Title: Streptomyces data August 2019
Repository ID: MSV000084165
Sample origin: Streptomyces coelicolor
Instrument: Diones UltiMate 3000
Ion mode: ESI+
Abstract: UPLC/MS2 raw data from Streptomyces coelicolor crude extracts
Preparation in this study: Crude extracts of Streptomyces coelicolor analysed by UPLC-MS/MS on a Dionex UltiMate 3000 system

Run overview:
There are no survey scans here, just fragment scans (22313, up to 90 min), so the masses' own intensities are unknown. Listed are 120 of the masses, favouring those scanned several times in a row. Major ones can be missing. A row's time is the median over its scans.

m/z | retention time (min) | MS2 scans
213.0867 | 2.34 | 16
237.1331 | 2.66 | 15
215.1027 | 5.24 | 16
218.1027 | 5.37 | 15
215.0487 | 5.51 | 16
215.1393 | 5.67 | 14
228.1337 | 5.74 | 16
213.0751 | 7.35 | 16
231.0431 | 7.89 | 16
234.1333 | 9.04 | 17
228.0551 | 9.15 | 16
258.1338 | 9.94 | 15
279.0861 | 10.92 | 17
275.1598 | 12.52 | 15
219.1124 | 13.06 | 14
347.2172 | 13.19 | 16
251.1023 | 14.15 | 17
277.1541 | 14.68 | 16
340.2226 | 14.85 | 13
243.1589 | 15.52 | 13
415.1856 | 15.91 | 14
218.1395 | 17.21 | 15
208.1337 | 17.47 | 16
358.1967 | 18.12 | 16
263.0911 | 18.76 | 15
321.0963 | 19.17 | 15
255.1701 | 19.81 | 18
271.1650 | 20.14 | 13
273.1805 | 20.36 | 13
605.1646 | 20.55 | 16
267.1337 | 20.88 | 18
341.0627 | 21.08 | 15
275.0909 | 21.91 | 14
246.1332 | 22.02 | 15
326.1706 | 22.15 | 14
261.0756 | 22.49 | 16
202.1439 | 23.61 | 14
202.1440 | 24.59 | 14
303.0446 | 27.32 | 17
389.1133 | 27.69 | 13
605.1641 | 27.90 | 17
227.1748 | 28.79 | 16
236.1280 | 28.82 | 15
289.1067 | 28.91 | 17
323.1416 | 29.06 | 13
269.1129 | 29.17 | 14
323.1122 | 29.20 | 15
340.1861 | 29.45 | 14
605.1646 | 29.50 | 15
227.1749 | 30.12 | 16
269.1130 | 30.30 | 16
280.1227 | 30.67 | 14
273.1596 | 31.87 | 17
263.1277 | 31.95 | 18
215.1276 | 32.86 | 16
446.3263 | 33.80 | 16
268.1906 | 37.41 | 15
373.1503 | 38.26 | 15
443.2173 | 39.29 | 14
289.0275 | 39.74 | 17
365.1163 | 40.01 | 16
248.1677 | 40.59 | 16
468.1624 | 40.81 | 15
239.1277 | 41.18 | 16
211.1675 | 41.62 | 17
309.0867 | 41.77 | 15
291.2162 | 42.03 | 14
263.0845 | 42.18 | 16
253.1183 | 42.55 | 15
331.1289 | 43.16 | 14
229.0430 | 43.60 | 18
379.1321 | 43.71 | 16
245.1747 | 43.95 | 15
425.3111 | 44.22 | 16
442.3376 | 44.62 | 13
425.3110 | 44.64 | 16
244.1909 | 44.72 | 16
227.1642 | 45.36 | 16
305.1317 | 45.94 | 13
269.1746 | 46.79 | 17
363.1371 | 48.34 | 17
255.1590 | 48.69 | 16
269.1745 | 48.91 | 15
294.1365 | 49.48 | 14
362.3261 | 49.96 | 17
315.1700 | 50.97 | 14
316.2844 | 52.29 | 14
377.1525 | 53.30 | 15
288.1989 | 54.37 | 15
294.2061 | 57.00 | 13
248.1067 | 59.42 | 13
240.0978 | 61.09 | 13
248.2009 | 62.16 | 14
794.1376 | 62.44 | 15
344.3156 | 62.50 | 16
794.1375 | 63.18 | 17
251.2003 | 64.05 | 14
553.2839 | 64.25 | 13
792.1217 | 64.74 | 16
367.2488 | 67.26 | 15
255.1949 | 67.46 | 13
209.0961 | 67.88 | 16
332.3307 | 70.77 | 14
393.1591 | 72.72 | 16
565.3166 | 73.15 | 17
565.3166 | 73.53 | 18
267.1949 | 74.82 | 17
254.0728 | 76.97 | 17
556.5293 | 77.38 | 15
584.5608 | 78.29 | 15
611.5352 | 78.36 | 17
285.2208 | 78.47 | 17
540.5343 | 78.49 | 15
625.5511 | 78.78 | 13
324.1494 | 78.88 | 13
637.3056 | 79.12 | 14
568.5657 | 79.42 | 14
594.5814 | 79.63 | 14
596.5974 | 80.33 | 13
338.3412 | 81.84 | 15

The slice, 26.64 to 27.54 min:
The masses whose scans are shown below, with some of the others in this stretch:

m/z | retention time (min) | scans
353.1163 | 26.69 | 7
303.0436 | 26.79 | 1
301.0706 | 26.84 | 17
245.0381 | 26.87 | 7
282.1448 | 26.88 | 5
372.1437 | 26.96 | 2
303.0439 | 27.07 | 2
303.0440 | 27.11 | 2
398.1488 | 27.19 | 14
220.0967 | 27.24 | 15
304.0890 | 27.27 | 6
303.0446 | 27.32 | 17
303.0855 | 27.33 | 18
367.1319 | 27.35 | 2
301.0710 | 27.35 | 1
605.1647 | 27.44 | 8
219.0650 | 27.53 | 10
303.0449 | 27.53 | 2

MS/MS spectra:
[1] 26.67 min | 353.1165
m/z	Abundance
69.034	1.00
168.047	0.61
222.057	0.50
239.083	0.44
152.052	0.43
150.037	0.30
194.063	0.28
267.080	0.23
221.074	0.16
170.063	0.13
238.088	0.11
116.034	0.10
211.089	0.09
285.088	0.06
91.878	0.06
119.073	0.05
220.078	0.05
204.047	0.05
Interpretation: Ion C16H21N2O5S+, likely [M+H]+ of C16H20N2O5S; structure open. Estimated probability 0.77.
Peak assignments:
- 267.080: C12H15N2O3S+
- 239.083: C11H15N2O2S+
- 238.088: C12H16NO2S+
- 222.057: C11H12NO2S+
- 221.074: C11H13N2OS+
- 220.078: C12H14NOS+
- 211.089: C10H15N2OS+
- 204.047: C11H10NOS+
- 194.063: C10H12NOS+
- 170.063: C8H12NOS+
- 168.047: C8H10NOS+
- 152.052: C8H10NS+
- 150.037: C8H8NS+
- 116.034: C4H6NO3+
- 69.034: C4H5O+

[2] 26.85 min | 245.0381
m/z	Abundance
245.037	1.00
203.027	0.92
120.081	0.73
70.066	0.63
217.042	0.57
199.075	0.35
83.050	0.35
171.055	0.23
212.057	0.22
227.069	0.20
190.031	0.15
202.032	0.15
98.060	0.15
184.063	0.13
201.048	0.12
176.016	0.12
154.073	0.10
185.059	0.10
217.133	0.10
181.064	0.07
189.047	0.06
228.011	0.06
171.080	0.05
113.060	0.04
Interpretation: Ion C12H9N2O2S+, likely [M+H]+ of C12H8N2O2S; structure open. Estimated probability 0.75.
Peak assignments:
- 245.037: C12H9N2O2S+ precursor
- 217.042: C11H9N2OS+
- 212.057: C12H8N2O2+•
- 203.027: C10H7N2OS+
- 202.032: C11H8NOS+
- 201.048: C11H9N2S+
- 190.031: C10H8NOS+
- 189.047: C10H9N2S+
- 185.059: C12H9O2+
- 184.063: C11H8N2O+•
- 176.016: C9H6NOS+
- 171.055: C10H7N2O+

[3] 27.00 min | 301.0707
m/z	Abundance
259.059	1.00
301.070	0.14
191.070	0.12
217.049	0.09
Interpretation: Ion formula probably C16H13O6+. This scan alone may not settle the call. Estimated probability 0.86.
Peak assignments:
- 301.070: C16H13O6+ precursor
- 259.059: C14H11O5+
- 217.049: C12H9O4+

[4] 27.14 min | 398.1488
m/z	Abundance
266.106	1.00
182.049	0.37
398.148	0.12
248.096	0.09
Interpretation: [M+H]+ of C16H23N5O5S, probably 2-Methylthioribosyl-trans-zeatin, CSc1nc(NCC=C(C)CO)c2ncn(C3OC(CO)C(O)C3O)c2n1. Estimated probability 0.71.
Peak assignments:
- 398.148: C16H24N5O5S+ precursor
- 266.106: C11H16N5OS+ from *n1cnc2c(NCC=C(C)CO)nc(SC)nc21
- 182.049: C6H8N5S+
Candidates for C16H23N5O5S [M+H]+, with the chance of each:
- 2-Methylthioribosyl-trans-zeatin, CSc1nc(NCC=C(C)CO)c2ncn(C3OC(CO)C(O)C3O)c2n1: 0.71
- something else: 0.29

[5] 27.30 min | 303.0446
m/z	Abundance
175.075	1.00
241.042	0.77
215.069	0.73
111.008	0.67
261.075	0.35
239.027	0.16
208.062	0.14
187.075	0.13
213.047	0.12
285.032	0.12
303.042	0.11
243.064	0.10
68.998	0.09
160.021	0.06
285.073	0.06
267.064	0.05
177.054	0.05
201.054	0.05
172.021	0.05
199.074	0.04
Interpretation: Ion C14H11N2O4S+, likely [M+H]+ of C14H10N2O4S; structure open. Estimated probability 0.87.
Peak assignments:
- 303.042: C14H11N2O4S+ precursor
- 285.032: C14H9N2O3S+
- 243.064: C14H11O4+
- 241.042: C13H9N2OS+
- 239.027: C13H7N2OS+
- 215.069: C13H11O3+
- 213.047: C12H9N2S+
- 208.062: C13H8N2O+•
- 201.054: C12H9O3+
- 199.074: C13H11O2+
- 187.075: C12H11O2+
- 177.054: C10H9O3+
- 175.075: C11H11O2+
- 172.021: C10H6NS+
- 160.021: C9H6NS+
- 111.008: C5H3O3+
- 68.998: C3HO2+

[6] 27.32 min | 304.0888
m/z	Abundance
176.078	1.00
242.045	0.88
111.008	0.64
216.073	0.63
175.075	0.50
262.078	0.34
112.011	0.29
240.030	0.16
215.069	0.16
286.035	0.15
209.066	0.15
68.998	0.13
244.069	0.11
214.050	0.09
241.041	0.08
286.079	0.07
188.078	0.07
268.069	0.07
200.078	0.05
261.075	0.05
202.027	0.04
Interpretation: The ion is C16H15O6+. The selected precursor is its M+1 isotope peak.

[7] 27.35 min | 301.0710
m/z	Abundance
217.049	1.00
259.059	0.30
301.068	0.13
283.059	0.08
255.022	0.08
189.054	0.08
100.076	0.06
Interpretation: The ion is C16H13O6+. Estimated probability 1.00.
Peak assignments:
- 301.068: C16H13O6+ precursor
- 283.059: C16H11O5+
- 259.059: C14H11O5+
- 217.049: C12H9O4+
- 189.054: C11H9O3+

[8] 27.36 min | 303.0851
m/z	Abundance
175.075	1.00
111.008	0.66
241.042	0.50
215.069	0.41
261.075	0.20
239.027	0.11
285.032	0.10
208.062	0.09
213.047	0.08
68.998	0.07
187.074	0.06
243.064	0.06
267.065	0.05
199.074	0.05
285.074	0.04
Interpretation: Ion C16H15O6+, likely [M+H]+ of C16H14O6; structure open. Estimated probability 0.98.
Peak assignments:
- 285.074: C16H13O5+
- 267.065: C16H11O4+
- 261.075: C14H13O5+
- 243.064: C14H11O4+
- 215.069: C13H11O3+
- 199.074: C13H11O2+
- 187.074: C12H11O2+
- 175.075: C11H11O2+
- 111.008: C5H3O3+
- 68.998: C3HO2+
Candidates for C16H14O6 [M+H]+, with the chance of each:
- EM18, CC1(O)CC(=O)c2c(O)cccc2C1c1cc(=O)cc(O)o1: 0.19
- CC1(O)CC(=O)c2c(Cc3cc(O)cc(=O)o3)cccc2O1: 0.17
- Mutactin, Cc1cc(O)c2c(c1-c1cc(=O)cc(O)o1)CC(O)CC2=O: 0.11
- something else: 0.53

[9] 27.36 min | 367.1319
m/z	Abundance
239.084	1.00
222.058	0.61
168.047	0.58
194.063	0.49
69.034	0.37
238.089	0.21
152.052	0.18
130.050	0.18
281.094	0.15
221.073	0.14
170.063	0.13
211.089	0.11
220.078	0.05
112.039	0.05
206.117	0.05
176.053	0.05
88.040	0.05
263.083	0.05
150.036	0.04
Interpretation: Ion C17H23N2O5S+, likely [M+H]+ of C17H22N2O5S; structure open. Estimated probability 0.93. Class: Carboxylic acids and derivatives.
Peak assignments:
- 281.094: C13H17N2O3S+
- 263.083: C13H15N2O2S+
- 239.084: C11H15N2O2S+
- 238.089: C12H16NO2S+
- 222.058: C11H12NO2S+
- 221.073: C11H13N2OS+
- 220.078: C12H14NOS+
- 211.089: C10H15N2OS+
- 206.117: C12H16NO2+
- 194.063: C10H12NOS+
- 176.053: C10H10NS+
- 170.063: C8H12NOS+
- 168.047: C8H10NOS+
- 152.052: C8H10NS+
- 150.036: C8H8NS+
- 130.050: C5H8NO3+
- 112.039: C5H6NO2+
- 88.040: C3H6NO2+
- 69.034: C4H5O+

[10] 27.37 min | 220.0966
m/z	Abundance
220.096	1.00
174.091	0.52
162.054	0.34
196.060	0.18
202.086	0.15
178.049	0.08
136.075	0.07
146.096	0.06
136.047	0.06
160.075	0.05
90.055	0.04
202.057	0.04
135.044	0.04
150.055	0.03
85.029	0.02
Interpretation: The ion is C12H14NO3+. Estimated probability 1.00.
Peak assignments:
- 220.096: C12H14NO3+ precursor
- 202.086: C12H12NO2+
- 178.049: C9H8NO3+
- 174.091: C11H12NO+
- 162.054: C9H8NO2+
- 160.075: C10H10NO+
- 150.055: C8H8NO2+
- 146.096: C10H12N+
- 136.075: C8H10NO+
- 135.044: C8H7O2+
- 90.055: C3H8NO2+
- 85.029: C4H5O2+

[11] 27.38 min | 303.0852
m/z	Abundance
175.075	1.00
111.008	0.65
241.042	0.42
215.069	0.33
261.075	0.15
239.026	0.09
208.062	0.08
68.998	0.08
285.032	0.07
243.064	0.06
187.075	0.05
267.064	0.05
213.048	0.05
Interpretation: Ion C16H15O6+, likely [M+H]+ of C16H14O6; structure open. Estimated probability 0.98.
Peak assignments:
- 267.064: C16H11O4+
- 261.075: C14H13O5+
- 243.064: C14H11O4+
- 215.069: C13H11O3+
- 187.075: C12H11O2+
- 175.075: C11H11O2+
- 111.008: C5H3O3+
- 68.998: C3HO2+
Candidates for C16H14O6 [M+H]+, with the chance of each:
- EM18, CC1(O)CC(=O)c2c(O)cccc2C1c1cc(=O)cc(O)o1: 0.19
- CC1(O)CC(=O)c2c(Cc3cc(O)cc(=O)o3)cccc2O1: 0.17
- Mutactin, Cc1cc(O)c2c(c1-c1cc(=O)cc(O)o1)CC(O)CC2=O: 0.11
- something else: 0.53

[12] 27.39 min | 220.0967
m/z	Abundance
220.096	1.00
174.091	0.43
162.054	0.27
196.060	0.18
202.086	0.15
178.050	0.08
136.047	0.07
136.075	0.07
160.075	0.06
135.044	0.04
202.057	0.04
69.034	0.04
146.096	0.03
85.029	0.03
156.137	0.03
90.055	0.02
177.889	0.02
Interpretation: The ion is C12H14NO3+. Estimated probability 1.00.
Peak assignments:
- 220.096: C12H14NO3+ precursor
- 202.086: C12H12NO2+
- 178.050: C9H8NO3+
- 174.091: C11H12NO+
- 162.054: C9H8NO2+
- 160.075: C10H10NO+
- 146.096: C10H12N+
- 136.075: C8H10NO+
- 135.044: C8H7O2+
- 90.055: C3H8NO2+
- 85.029: C4H5O2+
- 69.034: C4H5O+

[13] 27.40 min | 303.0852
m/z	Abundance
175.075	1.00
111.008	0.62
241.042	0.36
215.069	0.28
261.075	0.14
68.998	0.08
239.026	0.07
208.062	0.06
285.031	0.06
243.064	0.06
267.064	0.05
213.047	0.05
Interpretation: The ion is C16H15O6+. Estimated probability 1.00.
Peak assignments:
- 267.064: C16H11O4+
- 261.075: C14H13O5+
- 243.064: C14H11O4+
- 215.069: C13H11O3+
- 175.075: C11H11O2+
- 111.008: C5H3O3+
- 68.998: C3HO2+

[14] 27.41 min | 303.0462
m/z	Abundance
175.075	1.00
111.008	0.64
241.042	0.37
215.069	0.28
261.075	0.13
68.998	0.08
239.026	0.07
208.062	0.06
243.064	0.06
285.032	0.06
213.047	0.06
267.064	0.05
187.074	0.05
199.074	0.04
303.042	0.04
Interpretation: Level 4: C8H10ClF3N4O3 | [M+H]+.
Peak assignments:
- 303.042: C8H11ClF3N4O3+ precursor
- 215.069: C8H10FN3O3+•
- 213.047: C6H8F3N2O3+
- 111.008: C5H3O3+

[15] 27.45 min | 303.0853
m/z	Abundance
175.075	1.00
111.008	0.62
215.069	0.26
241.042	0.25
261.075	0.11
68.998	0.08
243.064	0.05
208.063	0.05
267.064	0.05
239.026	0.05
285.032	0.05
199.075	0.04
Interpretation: The ion is C16H15O6+. Estimated probability 1.00.
Peak assignments:
- 267.064: C16H11O4+
- 261.075: C14H13O5+
- 243.064: C14H11O4+
- 215.069: C13H11O3+
- 199.075: C13H11O2+
- 175.075: C11H11O2+
- 111.008: C5H3O3+
- 68.998: C3HO2+

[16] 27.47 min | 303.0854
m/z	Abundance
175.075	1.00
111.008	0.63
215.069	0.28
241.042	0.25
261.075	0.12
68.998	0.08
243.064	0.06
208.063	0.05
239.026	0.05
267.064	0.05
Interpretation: The ion is C16H15O6+. Estimated probability 1.00.
Peak assignments:
- 267.064: C16H11O4+
- 261.075: C14H13O5+
- 243.064: C14H11O4+
- 215.069: C13H11O3+
- 175.075: C11H11O2+
- 111.008: C5H3O3+
- 68.998: C3HO2+

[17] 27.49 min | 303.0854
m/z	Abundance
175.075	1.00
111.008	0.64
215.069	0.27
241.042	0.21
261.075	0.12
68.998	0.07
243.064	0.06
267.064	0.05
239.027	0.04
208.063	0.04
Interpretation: The ion is C16H15O6+. Estimated probability 1.00.
Peak assignments:
- 267.064: C16H11O4+
- 261.075: C14H13O5+
- 243.064: C14H11O4+
- 215.069: C13H11O3+
- 175.075: C11H11O2+
- 111.008: C5H3O3+
- 68.998: C3HO2+

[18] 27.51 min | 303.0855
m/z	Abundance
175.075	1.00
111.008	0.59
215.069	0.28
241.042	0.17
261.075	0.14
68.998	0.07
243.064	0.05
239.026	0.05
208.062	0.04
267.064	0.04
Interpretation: The ion is C16H15O6+. Estimated probability 0.90.
Peak assignments:
- 267.064: C16H11O4+
- 261.075: C14H13O5+
- 243.064: C14H11O4+
- 215.069: C13H11O3+
- 175.075: C11H11O2+
- 111.008: C5H3O3+
- 68.998: C3HO2+

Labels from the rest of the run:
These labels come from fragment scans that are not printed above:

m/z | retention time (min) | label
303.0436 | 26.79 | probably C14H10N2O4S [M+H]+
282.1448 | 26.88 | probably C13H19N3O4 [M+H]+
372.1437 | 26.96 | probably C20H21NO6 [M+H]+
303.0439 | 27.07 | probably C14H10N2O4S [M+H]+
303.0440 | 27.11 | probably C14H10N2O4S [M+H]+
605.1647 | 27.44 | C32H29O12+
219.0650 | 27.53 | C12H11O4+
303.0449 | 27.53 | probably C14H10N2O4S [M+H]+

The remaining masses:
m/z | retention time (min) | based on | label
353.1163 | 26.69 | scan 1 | probably C16H20N2O5S [M+H]+
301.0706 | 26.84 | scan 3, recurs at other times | tentatively C16H13O6+ (perhaps background, or a peak's tail)
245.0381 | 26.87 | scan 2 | probably C12H8N2O2S [M+H]+
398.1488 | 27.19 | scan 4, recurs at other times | likely 2-Methylthioribosyl-trans-zeatin, C16H23N5O5S [M+H]+ (perhaps background, or a peak's tail)
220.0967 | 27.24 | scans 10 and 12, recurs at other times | C12H14NO3+ (perhaps background, or a peak's tail)
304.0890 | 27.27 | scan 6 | perhaps an isotope peak of C16H15O6+
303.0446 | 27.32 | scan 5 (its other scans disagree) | probably C14H10N2O4S [M+H]+
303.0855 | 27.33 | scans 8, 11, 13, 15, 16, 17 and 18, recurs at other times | probably C16H14O6 [M+H]+ (perhaps background, or a peak's tail)
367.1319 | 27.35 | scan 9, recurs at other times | probably C17H22N2O5S [M+H]+ (perhaps background, or a peak's tail)
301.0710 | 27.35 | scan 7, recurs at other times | C16H13O6+ (perhaps background, or a peak's tail)